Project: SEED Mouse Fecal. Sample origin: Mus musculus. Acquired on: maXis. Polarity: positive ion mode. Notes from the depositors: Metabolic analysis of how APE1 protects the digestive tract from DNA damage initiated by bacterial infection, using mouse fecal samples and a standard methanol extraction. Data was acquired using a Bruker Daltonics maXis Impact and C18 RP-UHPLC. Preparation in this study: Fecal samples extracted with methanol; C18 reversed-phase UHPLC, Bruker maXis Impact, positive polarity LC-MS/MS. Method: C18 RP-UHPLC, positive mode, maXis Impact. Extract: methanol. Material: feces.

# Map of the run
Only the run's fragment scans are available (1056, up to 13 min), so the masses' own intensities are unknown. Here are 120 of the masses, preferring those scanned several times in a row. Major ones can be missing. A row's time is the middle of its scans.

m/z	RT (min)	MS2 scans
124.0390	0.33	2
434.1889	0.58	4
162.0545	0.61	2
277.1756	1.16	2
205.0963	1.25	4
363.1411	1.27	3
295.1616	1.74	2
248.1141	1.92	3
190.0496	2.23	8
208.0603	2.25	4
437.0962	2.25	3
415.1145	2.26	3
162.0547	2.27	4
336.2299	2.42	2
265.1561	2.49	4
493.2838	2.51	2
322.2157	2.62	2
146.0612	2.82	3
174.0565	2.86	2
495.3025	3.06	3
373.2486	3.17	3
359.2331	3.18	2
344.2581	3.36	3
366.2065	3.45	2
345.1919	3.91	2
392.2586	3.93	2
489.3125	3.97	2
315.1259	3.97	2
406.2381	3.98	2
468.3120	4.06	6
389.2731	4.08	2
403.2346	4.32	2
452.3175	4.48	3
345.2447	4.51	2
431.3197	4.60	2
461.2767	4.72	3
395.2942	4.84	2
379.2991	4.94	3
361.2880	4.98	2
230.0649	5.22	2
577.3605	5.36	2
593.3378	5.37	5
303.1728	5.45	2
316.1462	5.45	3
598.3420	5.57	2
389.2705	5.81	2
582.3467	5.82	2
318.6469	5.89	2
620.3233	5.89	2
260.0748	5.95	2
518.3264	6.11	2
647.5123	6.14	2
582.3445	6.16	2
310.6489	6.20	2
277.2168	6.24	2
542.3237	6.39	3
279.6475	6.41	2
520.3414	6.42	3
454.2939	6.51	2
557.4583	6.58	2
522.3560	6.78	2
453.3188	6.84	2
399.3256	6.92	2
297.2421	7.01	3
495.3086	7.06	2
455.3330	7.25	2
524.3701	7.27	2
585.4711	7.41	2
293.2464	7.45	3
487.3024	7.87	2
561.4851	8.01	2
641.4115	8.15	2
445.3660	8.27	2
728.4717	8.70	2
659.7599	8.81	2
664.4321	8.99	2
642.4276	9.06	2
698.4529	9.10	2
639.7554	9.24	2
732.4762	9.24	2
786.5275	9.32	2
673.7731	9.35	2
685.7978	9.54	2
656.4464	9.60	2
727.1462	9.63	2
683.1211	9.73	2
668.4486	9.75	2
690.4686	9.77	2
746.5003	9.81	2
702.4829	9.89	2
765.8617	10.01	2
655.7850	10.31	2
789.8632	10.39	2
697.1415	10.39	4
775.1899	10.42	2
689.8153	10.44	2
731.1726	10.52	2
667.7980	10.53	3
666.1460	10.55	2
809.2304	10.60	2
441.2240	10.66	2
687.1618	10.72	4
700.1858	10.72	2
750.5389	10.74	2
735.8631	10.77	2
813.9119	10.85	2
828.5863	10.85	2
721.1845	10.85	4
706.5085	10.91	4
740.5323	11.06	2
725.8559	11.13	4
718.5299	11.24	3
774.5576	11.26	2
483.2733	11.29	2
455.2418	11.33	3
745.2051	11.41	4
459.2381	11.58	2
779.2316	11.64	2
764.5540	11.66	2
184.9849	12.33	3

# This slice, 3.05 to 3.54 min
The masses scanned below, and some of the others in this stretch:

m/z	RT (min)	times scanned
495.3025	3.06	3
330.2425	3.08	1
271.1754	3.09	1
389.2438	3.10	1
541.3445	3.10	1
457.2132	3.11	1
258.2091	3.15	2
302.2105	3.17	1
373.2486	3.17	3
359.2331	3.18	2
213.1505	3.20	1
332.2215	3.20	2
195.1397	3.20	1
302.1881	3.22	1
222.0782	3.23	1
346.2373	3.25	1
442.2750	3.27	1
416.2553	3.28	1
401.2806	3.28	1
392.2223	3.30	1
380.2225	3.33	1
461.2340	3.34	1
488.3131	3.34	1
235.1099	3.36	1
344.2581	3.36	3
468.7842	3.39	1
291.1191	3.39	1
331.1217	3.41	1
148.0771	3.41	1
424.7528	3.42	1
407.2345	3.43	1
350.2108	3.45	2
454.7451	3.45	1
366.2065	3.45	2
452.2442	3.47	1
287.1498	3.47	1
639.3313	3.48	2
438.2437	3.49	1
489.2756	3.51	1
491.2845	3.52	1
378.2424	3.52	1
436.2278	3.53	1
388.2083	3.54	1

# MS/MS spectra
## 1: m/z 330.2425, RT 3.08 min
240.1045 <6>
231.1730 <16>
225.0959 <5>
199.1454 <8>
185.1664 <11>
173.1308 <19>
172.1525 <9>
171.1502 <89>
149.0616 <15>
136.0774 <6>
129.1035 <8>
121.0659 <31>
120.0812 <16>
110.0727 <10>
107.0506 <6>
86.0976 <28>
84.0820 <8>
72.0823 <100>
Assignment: Ion C16H32N3O4+, likely [M+H]+ of C16H31N3O4; structure open. A better scan would help confirm this.
Fragment ions:
  72.0823: C4H10N+
  84.0820: C5H10N+
  86.0976: C5H12N+
  107.0506: C7H7O+
  120.0812: C8H10N+
  121.0659: C8H9O+
  129.1035: C6H13N2O+
  136.0774: C8H10NO+
  149.0616: C9H9O2+
  171.1502: C9H19N2O+
  173.1308: C13H17+
  185.1664: C10H21N2O+
  199.1454: C10H19N2O2+

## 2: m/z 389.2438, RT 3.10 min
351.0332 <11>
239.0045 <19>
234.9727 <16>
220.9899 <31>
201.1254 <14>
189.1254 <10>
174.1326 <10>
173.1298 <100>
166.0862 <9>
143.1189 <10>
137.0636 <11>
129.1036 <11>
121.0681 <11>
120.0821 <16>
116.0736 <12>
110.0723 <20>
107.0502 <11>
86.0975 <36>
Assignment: Best ion formula, uncertain: C17H33N4O6+.
Fragment ions:
  86.0975: C5H12N+
  107.0502: C7H7O+
  110.0723: C5H8N3+
  120.0821: C8H10N+
  129.1036: C6H13N2O+
  143.1189: C7H15N2O+
  166.0862: C9H12NO2+
  173.1298: C8H17N2O2+

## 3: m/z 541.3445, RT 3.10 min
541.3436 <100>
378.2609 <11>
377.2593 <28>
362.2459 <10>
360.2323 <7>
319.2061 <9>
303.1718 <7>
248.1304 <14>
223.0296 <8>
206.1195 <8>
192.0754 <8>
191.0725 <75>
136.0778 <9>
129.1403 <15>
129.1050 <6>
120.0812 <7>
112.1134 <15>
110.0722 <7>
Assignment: Ion C30H45N4O5+, likely [M+H]+ of C30H44N4O5; structure open.
Fragment ions:
  110.0722: C5H8N3+
  112.1134: C7H14N+
  120.0812: C8H10N+
  129.1403: C7H17N2+
  136.0778: C8H10NO+
  206.1195: C12H16NO2+
  248.1304: C14H18NO3+
  319.2061: C23H27O+
  541.3436: precursor

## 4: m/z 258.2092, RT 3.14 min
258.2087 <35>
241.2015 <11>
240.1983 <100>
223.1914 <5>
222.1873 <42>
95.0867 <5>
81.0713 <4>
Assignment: Ion C14H28NO3+, likely [M+H]+ of C14H27NO3; structure open.
Chance of each structure for C14H27NO3 [M+H]+:
  CC1NC(CCCCCCCC(=O)O)CCC1O 0.13
  none of these 0.87
Fragment ions:
  95.0867: C7H11+
  222.1873: C14H24NO+ (loss of 2 H2O)
  240.1983: C14H26NO2+ (loss of H2O)
  258.2087: precursor

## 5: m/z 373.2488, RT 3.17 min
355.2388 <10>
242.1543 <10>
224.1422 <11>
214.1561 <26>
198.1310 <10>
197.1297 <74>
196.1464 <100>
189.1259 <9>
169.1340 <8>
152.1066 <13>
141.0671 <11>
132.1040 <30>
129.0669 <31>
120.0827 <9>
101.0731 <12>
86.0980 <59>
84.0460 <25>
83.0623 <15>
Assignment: Ion C17H33N4O5+, likely [M+H]+ of C17H32N4O5; structure open. A better scan would help confirm this.
Fragment ions:
  83.0623: C4H7N2+
  84.0460: C4H6NO+
  86.0980: C5H12N+
  120.0827: C8H10N+
  129.0669: C5H9N2O2+
  141.0671: C6H9N2O2+
  152.1066: C9H14NO+
  169.1340: C9H17N2O+
  197.1297: C10H17N2O2+
  214.1561: C10H20N3O2+
  242.1543: C16H20NO+

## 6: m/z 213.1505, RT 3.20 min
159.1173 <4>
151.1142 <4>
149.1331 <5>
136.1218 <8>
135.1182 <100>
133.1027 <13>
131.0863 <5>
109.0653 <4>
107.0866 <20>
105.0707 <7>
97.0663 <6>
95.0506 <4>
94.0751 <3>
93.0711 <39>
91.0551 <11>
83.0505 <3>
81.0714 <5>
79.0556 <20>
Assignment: Best ion formula, uncertain: C12H21O3+. A better scan would help confirm this.
Chance of each structure for C12H20O3 [M+H]+:
  Dihydrojasmonic Acid, CCCCCC1C(=O)CCC1CC(=O)O 0.14
  none of these 0.86
Fragment ions:
  79.0556: C6H7+
  81.0714: C6H9+
  91.0551: C7H7+
  93.0711: C7H9+
  95.0506: C6H7O+
  97.0663: C6H9O+
  105.0707: C8H9+
  107.0866: C8H11+
  131.0863: C10H11+
  133.1027: C10H13+
  135.1182: C10H15+ (loss of C2H6O3)
  149.1331: C11H17+ (loss of CH2O2 + H2O)

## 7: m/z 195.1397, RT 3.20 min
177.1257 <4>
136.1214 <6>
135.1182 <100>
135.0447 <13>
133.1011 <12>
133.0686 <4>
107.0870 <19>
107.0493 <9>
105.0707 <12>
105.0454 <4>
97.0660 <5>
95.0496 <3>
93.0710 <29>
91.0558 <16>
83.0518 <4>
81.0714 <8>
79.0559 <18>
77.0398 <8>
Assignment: Best ion formula, uncertain: C12H19O2+. A better scan would help confirm this.
Chance of each structure for C12H20O3 [M+H-H2O]+:
  CC(=O)OC1CC(C(C)(C)O)CC=C1C 0.09
  (2-hydroxy-2-methyl-5-prop-1-en-2-ylcyclohexyl) acetate, C=C(C)C1CCC(C)(O)C(OC(C)=O)C1 0.06
  none of these 0.85
Fragment ions:
  77.0398: C6H5+
  79.0559: C6H7+
  81.0714: C6H9+
  91.0558: C7H7+
  93.0710: C7H9+
  97.0660: C6H9O+ (loss of C6H10O)
  105.0707: C8H9+ (loss of C4H10O2)
  107.0493: C7H7O+ (loss of C5H12O)
  107.0870: C8H11+ (loss of C4H8O2)
  133.1011: C10H13+ (loss of C2H6O2)
  135.1182: C10H15+ (loss of C2H4O2)

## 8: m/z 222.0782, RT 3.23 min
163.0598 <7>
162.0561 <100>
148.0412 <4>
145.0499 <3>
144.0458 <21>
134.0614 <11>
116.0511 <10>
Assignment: Ion C8H16NO4S+, likely [M+H]+ of C8H15NO4S; structure open. Some main peaks are unassigned, so the spectrum may be mixed.

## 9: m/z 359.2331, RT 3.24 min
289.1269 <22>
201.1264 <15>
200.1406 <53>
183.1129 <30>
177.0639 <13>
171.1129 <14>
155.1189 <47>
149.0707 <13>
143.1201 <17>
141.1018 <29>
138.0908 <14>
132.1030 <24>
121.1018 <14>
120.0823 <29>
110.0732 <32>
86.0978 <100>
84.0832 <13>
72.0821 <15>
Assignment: Ion C16H31N4O5+, likely [M+H]+ of C16H30N4O5; structure open. A better scan would help confirm this.
Fragment ions:
  72.0821: C4H10N+
  86.0978: C5H12N+
  120.0823: C8H10N+
  121.1018: C9H13+
  132.1030: C6H14NO2+
  138.0908: C8H12NO+
  141.1018: C7H13N2O+
  149.0707: C8H9N2O+
  155.1189: C8H15N2O+
  171.1129: C8H15N2O2+
  183.1129: C9H15N2O2+
  200.1406: C9H18N3O2+
  201.1264: C14H17O+

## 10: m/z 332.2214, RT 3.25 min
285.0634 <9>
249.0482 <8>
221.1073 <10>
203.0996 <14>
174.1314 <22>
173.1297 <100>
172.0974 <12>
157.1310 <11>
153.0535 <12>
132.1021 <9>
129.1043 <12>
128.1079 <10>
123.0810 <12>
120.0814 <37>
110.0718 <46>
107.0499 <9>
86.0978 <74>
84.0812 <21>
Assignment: Ion C15H30N3O5+, likely [M+H]+ of C15H29N3O5; structure open. A better scan would help confirm this.
Fragment ions:
  84.0812: C5H10N+
  86.0978: C5H12N+
  107.0499: C7H7O+
  110.0718: C5H8N3+
  120.0814: C8H10N+
  123.0810: C8H11O+
  128.1079: C7H14NO+
  129.1043: C6H13N2O+
  132.1021: C6H14NO2+
  172.0974: C8H14NO3+
  173.1297: C8H17N2O2+

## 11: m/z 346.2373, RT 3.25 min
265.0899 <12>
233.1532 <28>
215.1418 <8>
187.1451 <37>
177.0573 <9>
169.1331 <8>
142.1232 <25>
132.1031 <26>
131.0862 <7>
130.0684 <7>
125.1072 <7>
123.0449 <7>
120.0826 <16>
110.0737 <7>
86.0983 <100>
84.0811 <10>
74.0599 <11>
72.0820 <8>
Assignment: Ion C16H32N3O5+, likely [M+H]+ of C16H31N3O5; structure open. Likely class: Polypeptides. A better scan would help confirm this.
Fragment ions:
  72.0820: C4H10N+
  74.0599: C3H8NO+
  84.0811: C5H10N+
  86.0983: C5H12N+
  120.0826: C8H10N+
  123.0449: C7H7O2+
  125.1072: C7H13N2+
  131.0862: C10H11+
  132.1031: C6H14NO2+
  142.1232: C8H16NO+
  169.1331: C9H17N2O+
  187.1451: C9H19N2O2+
  233.1532: C15H21O2+

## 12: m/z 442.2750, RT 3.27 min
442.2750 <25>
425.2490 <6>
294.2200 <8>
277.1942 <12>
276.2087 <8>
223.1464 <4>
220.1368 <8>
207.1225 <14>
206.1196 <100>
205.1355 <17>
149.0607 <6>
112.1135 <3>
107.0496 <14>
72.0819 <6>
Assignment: Ion C25H36N3O4+, likely [M+H]+ of C25H35N3O4; structure open.
Chance of each structure for C25H35N3O4 [M+H]+:
  NCCCCN(CCCNC(=O)CCc1ccc(O)cc1)C(=O)CCc1ccc(O)cc1 (in silico) 0.11
  O=C(CCc1ccc(O)cc1)NCCCCNCCCNC(=O)CCc1ccc(O)cc1 (in silico) 0.05
  none of these 0.84
Fragment ions:
  72.0819: C4H10N+
  107.0496: C7H7O+
  149.0607: C9H9O2+
  205.1355: C12H17N2O+
  206.1196: C12H16NO2+
  276.2087: C16H26N3O+
  425.2490: C25H33N2O4+ (loss of NH3)
  442.2750: precursor

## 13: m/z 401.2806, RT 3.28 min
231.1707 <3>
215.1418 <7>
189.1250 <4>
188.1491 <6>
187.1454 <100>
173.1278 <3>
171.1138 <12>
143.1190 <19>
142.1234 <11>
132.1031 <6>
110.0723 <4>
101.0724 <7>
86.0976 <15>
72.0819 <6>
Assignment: Best ion formula, uncertain: C19H37N4O5+.
Fragment ions:
  72.0819: C4H10N+
  86.0976: C5H12N+
  101.0724: C4H9N2O+
  132.1031: C6H14NO2+
  142.1234: C8H16NO+
  143.1190: C7H15N2O+
  171.1138: C8H15N2O2+
  187.1454: C9H19N2O2+
  189.1250: C8H17N2O3+

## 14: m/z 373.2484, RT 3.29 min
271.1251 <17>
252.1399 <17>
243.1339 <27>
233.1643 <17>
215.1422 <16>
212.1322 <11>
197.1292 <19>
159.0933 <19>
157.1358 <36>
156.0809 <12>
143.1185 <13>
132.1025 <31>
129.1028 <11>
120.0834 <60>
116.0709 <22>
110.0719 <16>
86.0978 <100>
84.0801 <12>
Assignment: Ion C17H33N4O5+, likely [M+H]+ of C17H32N4O5; structure open. A better scan would help confirm this.
Fragment ions:
  84.0801: C5H10N+
  86.0978: C5H12N+
  110.0719: C5H8N3+
  116.0709: C5H10NO2+
  129.1028: C6H13N2O+
  132.1025: C6H14NO2+
  143.1185: C7H15N2O+
  156.0809: C11H10N+
  159.0933: C10H11N2+
  197.1292: C10H17N2O2+
  215.1422: C15H19O+
  233.1643: C14H21N2O+
  243.1339: C11H19N2O4+

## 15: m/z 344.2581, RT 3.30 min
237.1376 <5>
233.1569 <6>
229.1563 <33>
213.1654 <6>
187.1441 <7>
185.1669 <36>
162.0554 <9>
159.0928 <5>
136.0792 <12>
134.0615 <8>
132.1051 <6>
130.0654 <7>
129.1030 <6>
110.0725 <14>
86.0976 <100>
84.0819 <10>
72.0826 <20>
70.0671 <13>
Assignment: Ion C17H34N3O4+, likely [M+H]+ of C17H33N3O4; structure open. A better scan would help confirm this.
Chance of each structure for C17H33N3O4 [M+H]+:
  Val-Ile-Leu, CCC(C)C(NC(=O)C(N)C(C)C)C(=O)NC(CC(C)C)C(=O)O 0.04
  Leu-Val-Leu, CC(C)CC(N)C(=O)NC(C(=O)NC(CC(C)C)C(=O)O)C(C)C 0.03
  Leu-Val-Ile, CCC(C)C(NC(=O)C(NC(=O)C(N)CC(C)C)C(C)C)C(=O)O 0.03
  none of these 0.90
Fragment ions:
  70.0671: C4H8N+
  72.0826: C4H10N+
  84.0819: C5H10N+
  86.0976: C5H12N+
  110.0725: C5H8N3+
  129.1030: C6H13N2O+
  130.0654: C9H8N+
  134.0615: C8H8NO+
  159.0928: C10H11N2+
  162.0554: C9H8NO2+
  185.1669: C10H21N2O+
  187.1441: C9H19N2O2+
  213.1654: C16H21+

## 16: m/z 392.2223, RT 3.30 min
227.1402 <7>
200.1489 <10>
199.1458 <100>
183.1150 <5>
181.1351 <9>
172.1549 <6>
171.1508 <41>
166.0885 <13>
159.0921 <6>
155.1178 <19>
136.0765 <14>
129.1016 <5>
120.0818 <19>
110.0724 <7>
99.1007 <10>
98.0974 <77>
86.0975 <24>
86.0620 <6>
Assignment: Best ion formula, uncertain: C20H30N3O5+.
Fragment ions:
  86.0620: C4H8NO+
  86.0975: C5H12N+
  98.0974: C6H12N+
  110.0724: C5H8N3+
  120.0818: C8H10N+
  129.1016: C6H13N2O+
  136.0765: C8H10NO+
  155.1178: C8H15N2O+
  159.0921: C10H11N2+
  171.1508: C9H19N2O+
  181.1351: C10H17N2O+
  199.1458: C10H19N2O2+
  227.1402: C11H19N2O3+

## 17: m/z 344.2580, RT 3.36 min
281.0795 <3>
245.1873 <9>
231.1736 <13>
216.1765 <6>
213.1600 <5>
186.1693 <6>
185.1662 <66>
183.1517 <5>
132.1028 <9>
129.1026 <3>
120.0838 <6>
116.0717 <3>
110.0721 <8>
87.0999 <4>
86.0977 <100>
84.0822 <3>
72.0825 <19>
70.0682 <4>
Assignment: Ion C17H34N3O4+, likely [M+H]+ of C17H33N3O4; structure open.
Chance of each structure for C17H33N3O4 [M+H]+:
  Val-Ile-Ile, CCC(C)C(NC(=O)C(NC(=O)C(N)C(C)C)C(C)CC)C(=O)O 0.06
  Val-Ile-Leu, CCC(C)C(NC(=O)C(N)C(C)C)C(=O)NC(CC(C)C)C(=O)O 0.04
  Val-Leu-Ile, CCC(C)C(NC(=O)C(CC(C)C)NC(=O)C(N)C(C)C)C(=O)O 0.03
  none of these 0.87
Fragment ions:
  72.0825: C4H10N+
  86.0977: C5H12N+
  110.0721: C5H8N3+
  132.1028: C6H14NO2+
  185.1662: C10H21N2O+
  213.1600: C11H21N2O2+
  216.1765: C15H22N+
  231.1736: C16H23O+
  245.1873: C12H25N2O3+ (loss of C5H9NO)

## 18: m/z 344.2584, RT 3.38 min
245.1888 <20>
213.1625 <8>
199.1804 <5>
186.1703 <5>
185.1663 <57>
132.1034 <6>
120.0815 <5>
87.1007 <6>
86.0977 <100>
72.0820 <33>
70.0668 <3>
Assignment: Ion C17H34N3O4+, likely [M+H]+ of C17H33N3O4; structure open. A better scan would help confirm this.
Fragment ions:
  72.0820: C4H10N+
  86.0977: C5H12N+
  120.0815: C8H10N+
  132.1034: C6H14NO2+
  185.1663: C10H21N2O+
  199.1804: C11H23N2O+

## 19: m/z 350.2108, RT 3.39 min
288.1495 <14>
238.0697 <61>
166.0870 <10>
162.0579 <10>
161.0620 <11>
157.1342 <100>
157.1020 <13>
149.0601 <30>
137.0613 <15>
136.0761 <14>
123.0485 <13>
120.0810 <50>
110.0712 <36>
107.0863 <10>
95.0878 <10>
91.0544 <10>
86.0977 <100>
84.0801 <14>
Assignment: Best ion formula, uncertain: C18H28N3O4+. A better scan would help confirm this.
Chance of each structure for C18H27N3O4 [M+H]+:
  Leu-Ala-Phe, CC(C)CC(N)C(=O)NC(C)C(=O)NC(Cc1ccccc1)C(=O)O 0.15
  Ala-Leu-Phe, CC(C)CC(NC(=O)C(C)N)C(=O)NC(Cc1ccccc1)C(=O)O 0.05
  Ile-Ala-Phe, CCC(C)C(N)C(=O)NC(C)C(=O)NC(Cc1ccccc1)C(=O)O 0.05
  Ala-Ile-Phe, CCC(C)C(NC(=O)C(C)N)C(=O)NC(Cc1ccccc1)C(=O)O 0.04
  none of these 0.71
Fragment ions:
  84.0801: C5H10N+
  86.0977: C5H12N+
  91.0544: C7H7+
  107.0863: C8H11+
  110.0712: C5H8N3+
  120.0810: C8H10N+
  136.0761: C8H10NO+
  137.0613: C8H9O2+
  149.0601: C9H9O2+
  157.1020: C12H13+
  157.1342: C8H17N2O+
  166.0870: C9H12NO2+

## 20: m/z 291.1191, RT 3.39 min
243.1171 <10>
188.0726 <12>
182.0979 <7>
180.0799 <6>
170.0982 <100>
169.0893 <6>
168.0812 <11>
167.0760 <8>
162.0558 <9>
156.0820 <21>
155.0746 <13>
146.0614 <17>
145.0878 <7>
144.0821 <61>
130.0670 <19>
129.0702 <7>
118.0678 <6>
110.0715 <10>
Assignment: Ion C15H19N2O2S+, likely [M+H]+ of C15H18N2O2S; structure open.
Chance of each structure for C15H18N2O2S [M+H]+:
  CSCCC1NC(C(=O)O)Cc2c1[nH]c1ccccc21 (in silico) 0.18
  none of these 0.82
Fragment ions:
  118.0678: C5H12NS+
  129.0702: C10H9+
  144.0821: C10H10N+
  146.0614: C9H8NO+
  156.0820: C11H10N+
  162.0558: C9H8NO2+
  168.0812: C12H10N+
  180.0799: C13H10N+

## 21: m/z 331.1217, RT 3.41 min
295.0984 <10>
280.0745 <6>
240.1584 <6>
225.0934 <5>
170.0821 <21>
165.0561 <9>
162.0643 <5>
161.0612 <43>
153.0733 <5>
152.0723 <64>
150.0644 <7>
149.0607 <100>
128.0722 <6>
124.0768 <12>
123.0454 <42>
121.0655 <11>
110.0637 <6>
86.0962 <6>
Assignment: Best ion formula, uncertain: C18H19O6+. A better scan would help confirm this.
Fragment ions:
  121.0655: C8H9O+
  123.0454: C7H7O2+
  149.0607: C9H9O2+
  161.0612: C10H9O2+
  165.0561: C9H9O3+
  225.0934: C15H13O2+
  295.0984: C18H15O4+ (loss of 2 H2O)

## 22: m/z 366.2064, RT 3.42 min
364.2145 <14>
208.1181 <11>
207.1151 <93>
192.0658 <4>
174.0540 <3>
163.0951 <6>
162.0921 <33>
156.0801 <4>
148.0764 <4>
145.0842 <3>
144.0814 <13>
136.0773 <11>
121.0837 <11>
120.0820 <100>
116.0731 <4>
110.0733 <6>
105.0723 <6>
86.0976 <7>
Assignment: Ion C18H28N3O5+, likely [M+H]+ of C18H27N3O5; structure open. Likely class: Polypeptides.
Chance of each structure for C18H27N3O5 [M+H]+:
  Ser-Phe-Leu, CC(C)CC(NC(=O)C(Cc1ccccc1)NC(=O)C(N)CO)C(=O)O 0.23
  Ser-Phe-Ile, CCC(C)C(NC(=O)C(Cc1ccccc1)NC(=O)C(N)CO)C(=O)O 0.15
  none of these 0.62
Fragment ions:
  86.0976: C5H12N+
  120.0820: C8H10N+
  136.0773: C8H10NO+
  144.0814: C10H10N+
  162.0921: C10H12NO+
  192.0658: C10H10NO3+

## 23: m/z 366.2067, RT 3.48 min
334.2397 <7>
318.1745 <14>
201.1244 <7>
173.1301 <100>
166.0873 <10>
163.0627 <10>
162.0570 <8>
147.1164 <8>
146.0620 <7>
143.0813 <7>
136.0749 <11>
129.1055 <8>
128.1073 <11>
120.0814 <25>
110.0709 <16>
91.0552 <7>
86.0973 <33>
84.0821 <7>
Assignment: Best ion formula, uncertain: C18H28N3O5+.
Chance of each structure for C18H27N3O5 [M+H]+:
  Ser-Leu-Phe, CC(C)CC(NC(=O)C(N)CO)C(=O)NC(Cc1ccccc1)C(=O)O 0.23
  Leu-Ser-Phe, CC(C)CC(N)C(=O)NC(CO)C(=O)NC(Cc1ccccc1)C(=O)O 0.13
  CC(C)CC(NC(=O)C(O)CN)C(=O)NC(Cc1ccccc1)C(=O)O 0.07
  Ser-Ile-Phe, CCC(C)C(NC(=O)C(N)CO)C(=O)NC(Cc1ccccc1)C(=O)O 0.05
  none of these 0.52
Fragment ions:
  84.0821: C5H10N+
  86.0973: C5H12N+
  91.0552: C7H7+
  110.0709: C5H8N3+
  120.0814: C8H10N+
  128.1073: C7H14NO+
  136.0749: C8H10NO+
  143.0813: C6H11N2O2+
  146.0620: C9H8NO+
  147.1164: C11H15+
  162.0570: C9H8NO2+
  166.0873: C9H12NO2+
  173.1301: C8H17N2O2+
  201.1244: C9H17N2O3+

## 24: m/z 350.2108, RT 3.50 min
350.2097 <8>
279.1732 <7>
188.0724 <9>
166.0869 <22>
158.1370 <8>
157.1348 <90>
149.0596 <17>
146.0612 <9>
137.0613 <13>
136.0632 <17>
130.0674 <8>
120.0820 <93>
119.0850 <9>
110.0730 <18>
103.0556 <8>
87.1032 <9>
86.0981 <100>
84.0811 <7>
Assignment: Ion C18H28N3O4+, likely [M+H]+ of C18H27N3O4; structure open.
Fragment ions:
  84.0811: C5H10N+
  86.0981: C5H12N+
  103.0556: C8H7+
  119.0850: C9H11+
  120.0820: C8H10N+
  137.0613: C8H9O2+
  146.0612: C9H8NO+
  149.0596: C9H9O2+
  157.1348: C8H17N2O+
  166.0869: C9H12NO2+
  188.0724: C11H10NO2+
  350.2097: precursor

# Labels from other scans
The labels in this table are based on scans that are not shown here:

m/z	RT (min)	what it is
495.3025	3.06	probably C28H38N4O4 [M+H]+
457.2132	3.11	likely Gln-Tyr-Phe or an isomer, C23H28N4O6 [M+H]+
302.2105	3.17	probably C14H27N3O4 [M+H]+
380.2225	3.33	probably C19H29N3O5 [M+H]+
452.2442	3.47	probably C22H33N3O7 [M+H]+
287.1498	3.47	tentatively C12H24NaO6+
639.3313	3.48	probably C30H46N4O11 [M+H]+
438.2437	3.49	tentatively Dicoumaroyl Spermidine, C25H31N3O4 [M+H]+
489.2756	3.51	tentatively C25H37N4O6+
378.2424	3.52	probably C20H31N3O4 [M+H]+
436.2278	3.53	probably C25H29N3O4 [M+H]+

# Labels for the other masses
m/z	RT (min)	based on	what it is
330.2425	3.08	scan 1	probably C16H31N3O4 [M+H]+
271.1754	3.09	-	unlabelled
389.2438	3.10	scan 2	tentatively C17H33N4O6+
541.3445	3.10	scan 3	probably C30H44N4O5 [M+H]+
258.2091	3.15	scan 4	probably C14H27NO3 [M+H]+
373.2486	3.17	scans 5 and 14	probably C17H32N4O5 [M+H]+
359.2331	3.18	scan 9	probably C16H30N4O5 [M+H]+
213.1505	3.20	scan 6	tentatively C12H21O3+
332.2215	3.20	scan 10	probably C15H29N3O5 [M+H]+
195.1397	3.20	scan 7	tentatively C12H19O2+
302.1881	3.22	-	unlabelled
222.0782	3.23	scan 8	probably C8H15NO4S [M+H]+ (the spectrum may be mixed)
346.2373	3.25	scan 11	probably C16H31N3O5 [M+H]+
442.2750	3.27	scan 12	probably C25H35N3O4 [M+H]+
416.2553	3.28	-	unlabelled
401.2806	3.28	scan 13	tentatively C19H37N4O5+
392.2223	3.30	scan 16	tentatively C20H30N3O5+
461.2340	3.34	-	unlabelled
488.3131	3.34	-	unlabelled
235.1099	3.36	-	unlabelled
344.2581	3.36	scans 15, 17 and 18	probably C17H33N3O4 [M+H]+
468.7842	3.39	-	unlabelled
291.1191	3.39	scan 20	probably C15H18N2O2S [M+H]+
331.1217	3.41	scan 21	tentatively C18H19O6+
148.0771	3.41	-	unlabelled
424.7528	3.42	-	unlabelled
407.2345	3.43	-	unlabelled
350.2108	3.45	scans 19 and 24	probably C18H27N3O4 [M+H]+
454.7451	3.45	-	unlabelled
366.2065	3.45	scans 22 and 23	probably C18H27N3O5 [M+H]+
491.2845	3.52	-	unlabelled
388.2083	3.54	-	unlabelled